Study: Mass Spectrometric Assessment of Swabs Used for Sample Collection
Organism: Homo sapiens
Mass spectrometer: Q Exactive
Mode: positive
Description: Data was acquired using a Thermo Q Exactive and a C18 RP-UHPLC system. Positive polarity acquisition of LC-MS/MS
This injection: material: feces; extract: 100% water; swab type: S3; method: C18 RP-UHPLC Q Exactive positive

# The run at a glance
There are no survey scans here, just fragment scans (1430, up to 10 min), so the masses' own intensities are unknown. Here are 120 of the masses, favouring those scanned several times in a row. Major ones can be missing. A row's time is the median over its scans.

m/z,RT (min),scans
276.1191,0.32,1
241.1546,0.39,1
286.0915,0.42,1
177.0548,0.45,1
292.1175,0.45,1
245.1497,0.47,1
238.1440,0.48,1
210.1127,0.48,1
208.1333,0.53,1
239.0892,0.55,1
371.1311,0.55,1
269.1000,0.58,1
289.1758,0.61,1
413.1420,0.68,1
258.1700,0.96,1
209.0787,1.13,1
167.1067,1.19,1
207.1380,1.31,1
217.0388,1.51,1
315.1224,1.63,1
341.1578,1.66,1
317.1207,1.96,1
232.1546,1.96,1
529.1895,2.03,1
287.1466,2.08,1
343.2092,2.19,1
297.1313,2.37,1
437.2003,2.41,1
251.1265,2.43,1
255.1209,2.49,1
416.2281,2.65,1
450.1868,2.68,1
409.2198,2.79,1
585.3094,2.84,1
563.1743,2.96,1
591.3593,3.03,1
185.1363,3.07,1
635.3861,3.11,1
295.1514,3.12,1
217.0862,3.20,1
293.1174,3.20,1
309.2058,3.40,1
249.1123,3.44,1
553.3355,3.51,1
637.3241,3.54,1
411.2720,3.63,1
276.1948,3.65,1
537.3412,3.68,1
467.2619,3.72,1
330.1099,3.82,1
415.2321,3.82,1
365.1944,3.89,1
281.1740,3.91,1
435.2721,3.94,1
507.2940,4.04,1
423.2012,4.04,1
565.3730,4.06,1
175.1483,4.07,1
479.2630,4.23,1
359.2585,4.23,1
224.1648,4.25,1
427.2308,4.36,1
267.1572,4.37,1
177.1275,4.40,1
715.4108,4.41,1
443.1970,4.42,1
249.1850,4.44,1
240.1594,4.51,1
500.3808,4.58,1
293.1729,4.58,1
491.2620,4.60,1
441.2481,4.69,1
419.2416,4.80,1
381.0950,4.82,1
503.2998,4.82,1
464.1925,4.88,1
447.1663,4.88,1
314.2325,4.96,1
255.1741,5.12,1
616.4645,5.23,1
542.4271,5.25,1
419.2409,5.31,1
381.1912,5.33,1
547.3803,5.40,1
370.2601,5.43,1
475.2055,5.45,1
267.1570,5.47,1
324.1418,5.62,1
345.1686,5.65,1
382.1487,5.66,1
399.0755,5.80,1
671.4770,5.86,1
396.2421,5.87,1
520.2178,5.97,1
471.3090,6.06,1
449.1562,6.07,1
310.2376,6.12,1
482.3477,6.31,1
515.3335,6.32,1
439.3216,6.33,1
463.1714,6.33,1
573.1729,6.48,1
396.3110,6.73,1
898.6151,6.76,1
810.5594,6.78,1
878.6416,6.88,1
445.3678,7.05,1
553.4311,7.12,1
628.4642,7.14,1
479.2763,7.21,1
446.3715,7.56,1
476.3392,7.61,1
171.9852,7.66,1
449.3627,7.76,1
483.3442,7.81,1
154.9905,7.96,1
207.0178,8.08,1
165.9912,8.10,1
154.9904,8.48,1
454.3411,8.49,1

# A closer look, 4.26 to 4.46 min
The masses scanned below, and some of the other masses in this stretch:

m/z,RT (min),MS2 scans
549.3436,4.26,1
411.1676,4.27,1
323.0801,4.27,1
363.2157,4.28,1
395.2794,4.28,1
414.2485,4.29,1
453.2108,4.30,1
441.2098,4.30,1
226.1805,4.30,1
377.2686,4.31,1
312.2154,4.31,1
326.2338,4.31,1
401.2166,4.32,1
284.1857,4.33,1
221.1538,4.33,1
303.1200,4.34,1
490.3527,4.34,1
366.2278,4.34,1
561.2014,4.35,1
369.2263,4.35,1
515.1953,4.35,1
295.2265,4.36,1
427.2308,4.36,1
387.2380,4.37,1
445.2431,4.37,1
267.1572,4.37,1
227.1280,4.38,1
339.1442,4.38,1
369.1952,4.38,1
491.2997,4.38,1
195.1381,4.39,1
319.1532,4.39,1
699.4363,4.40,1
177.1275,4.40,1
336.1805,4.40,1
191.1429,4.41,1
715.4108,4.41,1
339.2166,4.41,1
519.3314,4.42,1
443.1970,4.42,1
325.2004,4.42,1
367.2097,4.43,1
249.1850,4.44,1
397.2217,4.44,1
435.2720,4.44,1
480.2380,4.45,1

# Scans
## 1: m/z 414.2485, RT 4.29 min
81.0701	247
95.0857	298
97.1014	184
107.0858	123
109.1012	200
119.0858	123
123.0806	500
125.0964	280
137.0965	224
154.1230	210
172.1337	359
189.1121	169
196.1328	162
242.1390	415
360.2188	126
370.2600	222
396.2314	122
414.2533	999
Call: Mass differences fit CO2 to 370.2600. Candidate ion formulas, none certain: C21H36NO7+ 0.82. Assuming C21H36NO7+: assigned ions: 370.2600 C20H36NO5+, 360.2188 C21H30NO4+, 242.1390 C12H20NO4+, 196.1328 C11H18NO2+, 189.1121 C9H17O4+, 172.1337 C9H18NO2+, 154.1230 C9H16NO+, 137.0965 C9H13O+, 125.0964 C8H13O+, 123.0806 C8H11O+, 119.0858 C9H11+, 109.1012 C8H13+, 107.0858 C8H11+, 97.1014 C7H13+, 95.0857 C7H11+, 81.0701 C6H9+. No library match.

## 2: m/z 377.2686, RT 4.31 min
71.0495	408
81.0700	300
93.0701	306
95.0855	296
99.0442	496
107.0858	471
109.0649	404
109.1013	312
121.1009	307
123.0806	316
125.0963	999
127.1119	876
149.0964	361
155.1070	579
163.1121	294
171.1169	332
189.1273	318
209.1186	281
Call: Composition C23H37O4+; not identified further. Another ion of the same compound would help confirm this. Confidence 0.91.
Fragment ions: 71.0495 = C4H7O+; 81.0700 = C6H9+; 93.0701 = C7H9+; 95.0855 = C7H11+; 99.0442 = C5H7O2+; 107.0858 = C8H11+; 109.0649 = C7H9O+; 109.1013 = C8H13+; 121.1009 = C9H13+; 123.0806 = C8H11O+; 125.0963 = C8H13O+; 127.1119 = C8H15O+; 149.0964 = C10H13O+; 155.1070 = C9H15O2+; 163.1121 = C11H15O+; 171.1169 = C13H15+; 189.1273 = C13H17O+; 209.1186 = C12H17O3+

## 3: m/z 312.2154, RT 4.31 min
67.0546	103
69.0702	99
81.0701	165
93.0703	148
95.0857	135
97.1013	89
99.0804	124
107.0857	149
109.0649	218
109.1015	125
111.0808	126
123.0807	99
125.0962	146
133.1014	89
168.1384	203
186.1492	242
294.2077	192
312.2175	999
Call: Composition C17H30NO4+; not identified further. Confidence 0.99.
Fragment ions: 67.0546 = C5H7+; 69.0702 = C5H9+; 81.0701 = C6H9+; 93.0703 = C7H9+; 95.0857 = C7H11+; 97.1013 = C7H13+; 99.0804 = C6H11O+; 107.0857 = C8H11+; 109.0649 = C7H9O+; 109.1015 = C8H13+; 111.0808 = C7H11O+; 123.0807 = C8H11O+; 125.0962 = C8H13O+; 133.1014 = C10H13+; 168.1384 = C10H18NO+; 186.1492 = C10H20NO2+; 294.2077 = C17H28NO3+; 312.2175 = precursor

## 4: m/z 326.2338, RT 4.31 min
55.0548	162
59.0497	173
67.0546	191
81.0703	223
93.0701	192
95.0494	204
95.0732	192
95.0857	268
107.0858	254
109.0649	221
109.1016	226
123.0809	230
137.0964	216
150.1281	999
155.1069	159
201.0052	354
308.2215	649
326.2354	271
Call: Composition C18H32NO4+; not identified further. Confidence 0.99.
Fragment ions: 55.0548 = C4H7+; 59.0497 = C3H7O+; 67.0546 = C5H7+; 81.0703 = C6H9+; 93.0701 = C7H9+; 95.0494 = C6H7O+; 95.0857 = C7H11+; 107.0858 = C8H11+; 109.0649 = C7H9O+; 109.1016 = C8H13+; 123.0809 = C8H11O+; 137.0964 = C9H13O+; 150.1281 = C10H16N+; 155.1069 = C9H15O2+; 308.2215 = C18H30NO3+; 326.2354 = precursor

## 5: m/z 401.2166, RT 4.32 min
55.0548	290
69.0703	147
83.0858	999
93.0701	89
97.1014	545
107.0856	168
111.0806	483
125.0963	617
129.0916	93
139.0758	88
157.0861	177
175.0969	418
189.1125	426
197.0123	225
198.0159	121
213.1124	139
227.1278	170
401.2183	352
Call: Ion formula probably C20H33O8+. Confidence 0.70.
Fragment ions: 55.0548 = C4H7+; 69.0703 = C5H9+; 83.0858 = C6H11+; 93.0701 = C7H9+; 97.1014 = C7H13+; 107.0856 = C8H11+; 111.0806 = C7H11O+; 125.0963 = C8H13O+; 129.0916 = C7H13O2+; 139.0758 = C8H11O2+; 157.0861 = C8H13O3+; 175.0969 = C8H15O4+; 189.1125 = C9H17O4+; 198.0159 = C8H6O6+•; 213.1124 = C11H17O4+; 227.1278 = C12H19O4+; 401.2183 = precursor

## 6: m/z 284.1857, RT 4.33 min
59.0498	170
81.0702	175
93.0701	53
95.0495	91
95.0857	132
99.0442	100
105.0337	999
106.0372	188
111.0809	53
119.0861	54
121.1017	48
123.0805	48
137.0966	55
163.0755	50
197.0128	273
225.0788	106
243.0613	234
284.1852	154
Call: C15H26NO4+; most likely C15H22O4 as [M+NH4]+. No structure assigned. Confidence 0.96.
Fragment ions: 59.0498 = C3H7O+; 81.0702 = C6H9+; 93.0701 = C7H9+; 95.0495 = C6H7O+; 95.0857 = C7H11+; 99.0442 = C5H7O2+; 105.0337 = C7H5O+; 111.0809 = C7H11O+; 119.0861 = C9H11+; 121.1017 = C9H13+; 123.0805 = C8H11O+; 137.0966 = C9H13O+; 284.1852 = precursor

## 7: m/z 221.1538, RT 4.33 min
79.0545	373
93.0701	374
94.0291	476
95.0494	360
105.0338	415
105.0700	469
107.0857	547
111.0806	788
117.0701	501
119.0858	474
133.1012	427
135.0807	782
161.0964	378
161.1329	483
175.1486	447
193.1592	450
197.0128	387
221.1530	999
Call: Composition C14H21O2+; not identified further. Confidence 1.00.
Fragment ions: 79.0545 = C6H7+; 93.0701 = C7H9+; 95.0494 = C6H7O+; 105.0338 = C7H5O+; 105.0700 = C8H9+; 107.0857 = C8H11+; 111.0806 = C7H11O+; 117.0701 = C9H9+; 119.0858 = C9H11+; 133.1012 = C10H13+; 135.0807 = C9H11O+; 161.0964 = C11H13O+; 161.1329 = C12H17+; 175.1486 = C13H19+; 193.1592 = C13H21O+; 221.1530 = precursor

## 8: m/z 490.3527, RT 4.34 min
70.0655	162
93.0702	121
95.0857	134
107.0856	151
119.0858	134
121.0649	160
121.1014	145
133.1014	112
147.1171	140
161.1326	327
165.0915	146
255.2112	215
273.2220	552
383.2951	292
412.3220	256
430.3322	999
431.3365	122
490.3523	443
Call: Composition C29H48NO5+; not identified further. Confidence 1.00. Likely class: Steroids and steroid derivatives.
Fragment ions: 70.0655 = C4H8N+; 93.0702 = C7H9+; 95.0857 = C7H11+; 107.0856 = C8H11+; 119.0858 = C9H11+; 121.0649 = C8H9O+; 121.1014 = C9H13+; 133.1014 = C10H13+; 147.1171 = C11H15+; 161.1326 = C12H17+; 165.0915 = C10H13O2+; 255.2112 = C19H27+; 273.2220 = C19H29O+; 383.2951 = C26H39O2+; 412.3220 = C27H42NO2+; 430.3322 = C27H44NO3+; 490.3523 = precursor

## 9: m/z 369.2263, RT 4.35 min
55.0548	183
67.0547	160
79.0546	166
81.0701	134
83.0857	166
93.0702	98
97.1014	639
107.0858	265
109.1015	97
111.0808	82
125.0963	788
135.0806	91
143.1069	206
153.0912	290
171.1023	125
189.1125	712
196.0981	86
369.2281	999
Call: Composition C20H33O6+; not identified further. Confidence 0.98.
Fragment ions: 55.0548 = C4H7+; 67.0547 = C5H7+; 79.0546 = C6H7+; 81.0701 = C6H9+; 83.0857 = C6H11+; 93.0702 = C7H9+; 97.1014 = C7H13+; 107.0858 = C8H11+; 109.1015 = C8H13+; 111.0808 = C7H11O+; 125.0963 = C8H13O+; 135.0806 = C9H11O+; 143.1069 = C8H15O2+; 153.0912 = C9H13O2+; 171.1023 = C9H15O3+; 189.1125 = C9H17O4+; 369.2281 = precursor

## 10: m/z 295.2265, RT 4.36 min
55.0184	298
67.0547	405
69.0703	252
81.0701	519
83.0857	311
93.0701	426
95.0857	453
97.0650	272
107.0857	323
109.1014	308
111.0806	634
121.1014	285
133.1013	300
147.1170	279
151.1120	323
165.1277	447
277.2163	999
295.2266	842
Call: Composition C18H31O3+; not identified further. Confidence 1.00.
Fragment ions: 55.0184 = C3H3O+; 67.0547 = C5H7+; 69.0703 = C5H9+; 81.0701 = C6H9+; 83.0857 = C6H11+; 93.0701 = C7H9+; 95.0857 = C7H11+; 97.0650 = C6H9O+; 107.0857 = C8H11+; 109.1014 = C8H13+; 111.0806 = C7H11O+; 121.1014 = C9H13+; 133.1013 = C10H13+; 147.1170 = C11H15+; 151.1120 = C10H15O+; 165.1277 = C11H17O+; 277.2163 = C18H29O2+; 295.2266 = precursor

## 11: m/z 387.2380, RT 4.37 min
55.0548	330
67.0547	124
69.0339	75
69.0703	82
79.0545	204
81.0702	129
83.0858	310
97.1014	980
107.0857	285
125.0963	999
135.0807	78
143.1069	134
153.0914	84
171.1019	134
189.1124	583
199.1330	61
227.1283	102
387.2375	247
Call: Composition C20H35O7+; not identified further. Confidence 1.00.
Fragment ions: 55.0548 = C4H7+; 67.0547 = C5H7+; 69.0339 = C4H5O+; 69.0703 = C5H9+; 79.0545 = C6H7+; 81.0702 = C6H9+; 83.0858 = C6H11+; 97.1014 = C7H13+; 107.0857 = C8H11+; 125.0963 = C8H13O+; 135.0807 = C9H11O+; 143.1069 = C8H15O2+; 153.0914 = C9H13O2+; 171.1019 = C9H15O3+; 189.1124 = C9H17O4+; 199.1330 = C11H19O3+; 227.1283 = C12H19O4+; 387.2375 = precursor

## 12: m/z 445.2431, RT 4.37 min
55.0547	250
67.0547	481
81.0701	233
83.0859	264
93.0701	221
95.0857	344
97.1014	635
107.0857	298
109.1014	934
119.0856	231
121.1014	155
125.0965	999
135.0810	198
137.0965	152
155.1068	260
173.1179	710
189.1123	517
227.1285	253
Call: C22H37O9+; most likely C22H36O9 as [M+H]+. No structure assigned. Confidence 0.71.
Fragment ions: 55.0547 = C4H7+; 67.0547 = C5H7+; 81.0701 = C6H9+; 83.0859 = C6H11+; 93.0701 = C7H9+; 95.0857 = C7H11+; 97.1014 = C7H13+; 107.0857 = C8H11+; 109.1014 = C8H13+; 119.0856 = C9H11+; 121.1014 = C9H13+; 125.0965 = C8H13O+; 135.0810 = C9H11O+; 137.0965 = C9H13O+; 155.1068 = C9H15O2+; 173.1179 = C9H17O3+; 189.1123 = C9H17O4+; 227.1285 = C12H19O4+

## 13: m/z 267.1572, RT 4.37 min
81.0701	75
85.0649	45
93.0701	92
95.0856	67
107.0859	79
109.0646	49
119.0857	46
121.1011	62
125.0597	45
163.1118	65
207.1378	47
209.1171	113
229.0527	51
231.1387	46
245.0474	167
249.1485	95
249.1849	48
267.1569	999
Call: Ion formula probably C13H24NaO4+. Another ion of the same compound would help confirm this. Confidence 0.87.
Fragment ions: 81.0701 = C6H9+; 85.0649 = C5H9O+; 93.0701 = C7H9+; 95.0856 = C7H11+; 107.0859 = C8H11+; 109.0646 = C7H9O+; 119.0857 = C9H11+; 121.1011 = C9H13+; 125.0597 = C7H9O2+; 163.1118 = C11H15O+; 207.1378 = C13H19O2+; 267.1569 = precursor

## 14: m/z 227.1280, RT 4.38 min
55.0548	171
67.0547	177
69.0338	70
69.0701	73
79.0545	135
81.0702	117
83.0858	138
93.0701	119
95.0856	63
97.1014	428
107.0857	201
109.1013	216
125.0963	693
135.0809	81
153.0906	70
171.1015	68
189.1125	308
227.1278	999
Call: Composition C12H19O4+; not identified further. Confidence 1.00.
Fragment ions: 55.0548 = C4H7+; 67.0547 = C5H7+; 69.0338 = C4H5O+; 69.0701 = C5H9+; 79.0545 = C6H7+; 81.0702 = C6H9+; 83.0858 = C6H11+; 93.0701 = C7H9+; 95.0856 = C7H11+; 97.1014 = C7H13+; 107.0857 = C8H11+; 109.1013 = C8H13+; 125.0963 = C8H13O+; 135.0809 = C9H11O+; 153.0906 = C9H13O2+; 171.1015 = C9H15O3+; 189.1125 = C9H17O4+; 227.1278 = precursor

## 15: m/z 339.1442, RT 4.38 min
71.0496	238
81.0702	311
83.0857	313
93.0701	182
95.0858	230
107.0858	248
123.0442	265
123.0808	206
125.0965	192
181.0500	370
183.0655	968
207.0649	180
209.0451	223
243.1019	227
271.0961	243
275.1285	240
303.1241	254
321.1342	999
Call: C17H23O7+; most likely C17H22O7 as [M+H]+. No structure assigned. Confidence 0.93.
Chance of each structure for C17H22O7 [M+H]+: COC1=C(OC)C(=O)C(C(=O)CCCCCCC(=O)O)=C(C)C1=O (in silico): 0.13; something else: 0.87
Fragment ions: 71.0496 = C4H7O+; 81.0702 = C6H9+; 83.0857 = C6H11+; 93.0701 = C7H9+; 95.0858 = C7H11+; 107.0858 = C8H11+; 123.0442 = C7H7O2+; 123.0808 = C8H11O+; 125.0965 = C8H13O+; 181.0500 = C9H9O4+; 183.0655 = C9H11O4+; 207.0649 = C11H11O4+; 209.0451 = C10H9O5+; 243.1019 = C15H15O3+; 271.0961 = C16H15O4+; 275.1285 = C16H19O4+; 303.1241 = C17H19O5+; 321.1342 = C17H21O6+

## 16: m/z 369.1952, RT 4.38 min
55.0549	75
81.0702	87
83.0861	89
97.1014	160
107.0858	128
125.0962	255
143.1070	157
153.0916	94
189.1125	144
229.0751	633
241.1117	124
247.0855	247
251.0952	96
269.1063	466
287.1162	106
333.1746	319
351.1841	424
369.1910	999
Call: Mass differences fit H2O to 351.1841, 2 H2O to 333.1746. Low-mass fragments fit 153.0916 C9H13O2+, 143.1070 C8H15O2+, 125.0962 C8H13O+, 107.0858 C8H11+, 97.1014 C7H13+, 83.0861 C6H11+, 81.0702 C6H9+, 55.0549 C4H7+. Candidate ion formulas, none certain: C16H35O5P2+ 0.45; C16H33O7S+ 0.09. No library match.

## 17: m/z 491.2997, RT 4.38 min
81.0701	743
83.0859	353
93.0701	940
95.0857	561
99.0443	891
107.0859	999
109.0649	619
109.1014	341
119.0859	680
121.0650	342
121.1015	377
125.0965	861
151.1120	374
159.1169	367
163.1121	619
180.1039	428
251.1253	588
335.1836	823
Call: Low-mass fragments fit 163.1121 C11H15O+, 159.1169 C12H15+, 151.1120 C10H15O+, 125.0965 C8H13O+, 121.1015 C9H13+, 121.0650 C8H9O+, 119.0859 C9H11+, 109.1014 C8H13+, 109.0649 C7H9O+, 107.0859 C8H11+, 99.0443 C5H7O2+, 95.0857 C7H11+, 93.0701 C7H9+, 83.0859 C6H11+, 81.0701 C6H9+. Formula: undetermined. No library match. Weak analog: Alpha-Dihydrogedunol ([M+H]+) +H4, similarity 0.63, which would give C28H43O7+.

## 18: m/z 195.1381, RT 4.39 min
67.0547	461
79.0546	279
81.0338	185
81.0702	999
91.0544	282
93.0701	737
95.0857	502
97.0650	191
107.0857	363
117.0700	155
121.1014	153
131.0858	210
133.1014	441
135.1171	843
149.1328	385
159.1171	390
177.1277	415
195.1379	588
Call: Composition C12H19O2+; not identified further. Confidence 1.00.
Fragment ions: 67.0547 = C5H7+; 79.0546 = C6H7+; 81.0338 = C5H5O+; 81.0702 = C6H9+; 91.0544 = C7H7+; 93.0701 = C7H9+; 95.0857 = C7H11+; 97.0650 = C6H9O+; 107.0857 = C8H11+; 117.0700 = C9H9+; 121.1014 = C9H13+; 131.0858 = C10H11+; 133.1014 = C10H13+; 135.1171 = C10H15+; 149.1328 = C11H17+; 159.1171 = C12H15+; 177.1277 = C12H17O+; 195.1379 = precursor

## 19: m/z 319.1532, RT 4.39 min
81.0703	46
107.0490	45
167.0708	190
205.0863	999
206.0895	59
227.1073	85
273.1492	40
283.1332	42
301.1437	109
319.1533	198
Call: Composition C18H23O5+; not identified further. Confidence 1.00.
Fragment ions: 81.0703 = C6H9+; 107.0490 = C7H7O+; 167.0708 = C9H11O3+; 205.0863 = C12H13O3+; 227.1073 = C15H15O2+; 273.1492 = C17H21O3+; 283.1332 = C18H19O3+; 301.1437 = C18H21O4+; 319.1533 = precursor

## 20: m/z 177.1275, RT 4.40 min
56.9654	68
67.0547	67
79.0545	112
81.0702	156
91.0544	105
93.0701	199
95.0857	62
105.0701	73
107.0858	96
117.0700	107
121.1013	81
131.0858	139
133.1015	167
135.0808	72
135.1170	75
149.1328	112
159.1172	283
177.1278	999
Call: Composition C12H17O+; not identified further. Confidence 1.00.
Fragment ions: 67.0547 = C5H7+; 79.0545 = C6H7+; 81.0702 = C6H9+; 91.0544 = C7H7+; 93.0701 = C7H9+; 95.0857 = C7H11+; 105.0701 = C8H9+; 107.0858 = C8H11+; 117.0700 = C9H9+; 121.1013 = C9H13+; 131.0858 = C10H11+; 133.1015 = C10H13+; 135.0808 = C9H11O+; 135.1170 = C10H15+; 149.1328 = C11H17+; 159.1172 = C12H15+; 177.1278 = precursor

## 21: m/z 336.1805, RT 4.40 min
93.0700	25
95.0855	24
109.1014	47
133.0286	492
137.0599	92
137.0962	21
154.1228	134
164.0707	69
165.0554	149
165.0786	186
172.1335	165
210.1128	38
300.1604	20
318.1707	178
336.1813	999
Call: C18H26NO5+; most likely C18H25NO5 as [M+H]+. No structure assigned. Confidence 0.79.
Fragment ions: 93.0700 = C7H9+; 95.0855 = C7H11+; 109.1014 = C8H13+; 133.0286 = C8H5O2+; 137.0599 = C8H9O2+; 137.0962 = C9H13O+; 154.1228 = C9H16NO+; 164.0707 = C9H10NO2+; 165.0554 = C9H9O3+; 165.0786 = C9H11NO2+•; 172.1335 = C9H18NO2+; 210.1128 = C11H16NO3+; 300.1604 = C18H22NO3+; 318.1707 = C18H24NO4+; 336.1813 = precursor

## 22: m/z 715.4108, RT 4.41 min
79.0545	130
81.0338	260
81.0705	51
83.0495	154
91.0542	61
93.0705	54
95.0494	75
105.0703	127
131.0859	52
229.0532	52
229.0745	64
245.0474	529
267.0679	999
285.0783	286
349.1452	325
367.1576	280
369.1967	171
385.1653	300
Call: Low-mass fragments fit 131.0859 C10H11+, 105.0703 C8H9+, 95.0494 C6H7O+, 93.0705 C7H9+, 91.0542 C7H7+, 83.0495 C5H7O+, 81.0705 C6H9+, 81.0338 C5H5O+, 79.0545 C6H7+. Formula: undetermined. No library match.

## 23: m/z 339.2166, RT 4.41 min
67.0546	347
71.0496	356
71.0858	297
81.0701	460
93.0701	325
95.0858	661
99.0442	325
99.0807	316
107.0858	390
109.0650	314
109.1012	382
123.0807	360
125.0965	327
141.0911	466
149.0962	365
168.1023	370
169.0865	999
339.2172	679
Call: C19H31O5+; most likely C19H30O5 as [M+H]+. No structure assigned. Confidence 0.89.
Fragment ions: 67.0546 = C5H7+; 71.0496 = C4H7O+; 71.0858 = C5H11+; 81.0701 = C6H9+; 93.0701 = C7H9+; 95.0858 = C7H11+; 99.0442 = C5H7O2+; 99.0807 = C6H11O+; 107.0858 = C8H11+; 109.0650 = C7H9O+; 109.1012 = C8H13+; 123.0807 = C8H11O+; 125.0965 = C8H13O+; 141.0911 = C8H13O2+; 149.0962 = C10H13O+; 169.0865 = C9H13O3+; 339.2172 = precursor

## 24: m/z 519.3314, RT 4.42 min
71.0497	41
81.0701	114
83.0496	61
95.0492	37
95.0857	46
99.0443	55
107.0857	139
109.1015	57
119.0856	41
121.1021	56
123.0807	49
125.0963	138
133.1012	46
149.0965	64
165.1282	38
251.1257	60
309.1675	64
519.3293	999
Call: Low-mass fragments fit 165.1282 C11H17O+, 149.0965 C10H13O+, 133.1012 C10H13+, 125.0963 C8H13O+, 123.0807 C8H11O+, 119.0856 C9H11+, 109.1015 C8H13+, 107.0857 C8H11+, 99.0443 C5H7O2+, 95.0857 C7H11+, 95.0492 C6H7O+, 83.0496 C5H7O+, 81.0701 C6H9+, 71.0497 C4H7O+. Formula: undetermined. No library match. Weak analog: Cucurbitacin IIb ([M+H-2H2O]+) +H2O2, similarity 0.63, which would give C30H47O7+.

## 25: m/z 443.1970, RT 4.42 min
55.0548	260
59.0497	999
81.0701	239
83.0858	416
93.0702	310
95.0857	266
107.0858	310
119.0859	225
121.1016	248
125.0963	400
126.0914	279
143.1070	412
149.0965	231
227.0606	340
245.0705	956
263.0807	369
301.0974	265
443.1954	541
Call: Candidate ion formulas, none certain: C27H27N2O4+ 0.64. If right, neutral C27H26N2O4, [M+H]+. Assuming C27H27N2O4+: fragments: 301.0974 C19H13N2O2+, 245.0705 C16H9N2O+, 149.0965 C10H13O+, 143.1070 C8H15O2+, 126.0914 C7H12NO+, 125.0963 C8H13O+, 121.1016 C9H13+, 119.0859 C9H11+, 107.0858 C8H11+, 95.0857 C7H11+, 93.0702 C7H9+, 83.0858 C6H11+, 81.0701 C6H9+, 59.0497 C3H7O+, 55.0548 C4H7+. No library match.

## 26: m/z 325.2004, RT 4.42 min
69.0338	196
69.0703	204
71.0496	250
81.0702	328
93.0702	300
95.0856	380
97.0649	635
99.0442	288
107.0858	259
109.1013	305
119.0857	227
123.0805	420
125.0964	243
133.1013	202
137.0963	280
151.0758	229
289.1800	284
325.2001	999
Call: Ion formula probably C18H29O5+. A better scan would help confirm this. Confidence 0.84.
Chance of each structure for C18H28O5 [M+H]+: Hymeglusin, CC(=CC(=O)O)C=C(C)CC(C)CCCCC1OC(=O)C1CO: 0.14; something else: 0.86
Fragment ions: 69.0338 = C4H5O+; 69.0703 = C5H9+; 71.0496 = C4H7O+; 81.0702 = C6H9+; 93.0702 = C7H9+; 95.0856 = C7H11+; 97.0649 = C6H9O+; 99.0442 = C5H7O2+; 107.0858 = C8H11+; 109.1013 = C8H13+; 119.0857 = C9H11+; 123.0805 = C8H11O+; 125.0964 = C8H13O+; 133.1013 = C10H13+; 137.0963 = C9H13O+; 151.0758 = C9H11O2+; 289.1800 = C18H25O3+; 325.2001 = precursor

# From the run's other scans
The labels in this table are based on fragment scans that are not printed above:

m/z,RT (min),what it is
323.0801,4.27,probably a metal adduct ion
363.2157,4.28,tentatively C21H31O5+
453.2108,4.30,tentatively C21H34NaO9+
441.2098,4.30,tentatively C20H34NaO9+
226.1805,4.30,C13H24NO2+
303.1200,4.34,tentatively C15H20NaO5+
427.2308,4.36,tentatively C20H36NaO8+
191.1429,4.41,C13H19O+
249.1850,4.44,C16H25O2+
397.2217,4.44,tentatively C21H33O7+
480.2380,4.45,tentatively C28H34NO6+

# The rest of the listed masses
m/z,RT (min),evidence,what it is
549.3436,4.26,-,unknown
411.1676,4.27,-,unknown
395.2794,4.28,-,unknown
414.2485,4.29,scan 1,unknown
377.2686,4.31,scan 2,probably C23H37O4+
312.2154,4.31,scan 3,C17H30NO4+
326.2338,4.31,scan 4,C18H32NO4+
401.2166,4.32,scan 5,tentatively C20H33O8+
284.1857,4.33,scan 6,probably C15H22O4 [M+NH4]+
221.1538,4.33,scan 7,C14H21O2+
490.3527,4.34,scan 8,C29H48NO5+
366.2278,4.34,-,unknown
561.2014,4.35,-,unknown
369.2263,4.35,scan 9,C20H33O6+
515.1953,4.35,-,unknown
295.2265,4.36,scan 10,C18H31O3+
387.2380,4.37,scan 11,C20H35O7+
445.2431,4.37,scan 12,probably C22H36O9 [M+H]+
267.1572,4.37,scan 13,tentatively C13H24NaO4+
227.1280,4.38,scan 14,C12H19O4+
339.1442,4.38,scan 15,probably C17H22O7 [M+H]+
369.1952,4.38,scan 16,unknown
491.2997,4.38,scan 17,unknown
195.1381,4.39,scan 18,C12H19O2+
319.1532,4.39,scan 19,C18H23O5+
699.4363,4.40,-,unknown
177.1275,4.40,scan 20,C12H17O+
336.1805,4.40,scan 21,probably C18H25NO5 [M+H]+
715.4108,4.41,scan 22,unknown
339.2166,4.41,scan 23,probably C19H30O5 [M+H]+
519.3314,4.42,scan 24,unknown
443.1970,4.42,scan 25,unknown
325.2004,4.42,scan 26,tentatively C18H29O5+
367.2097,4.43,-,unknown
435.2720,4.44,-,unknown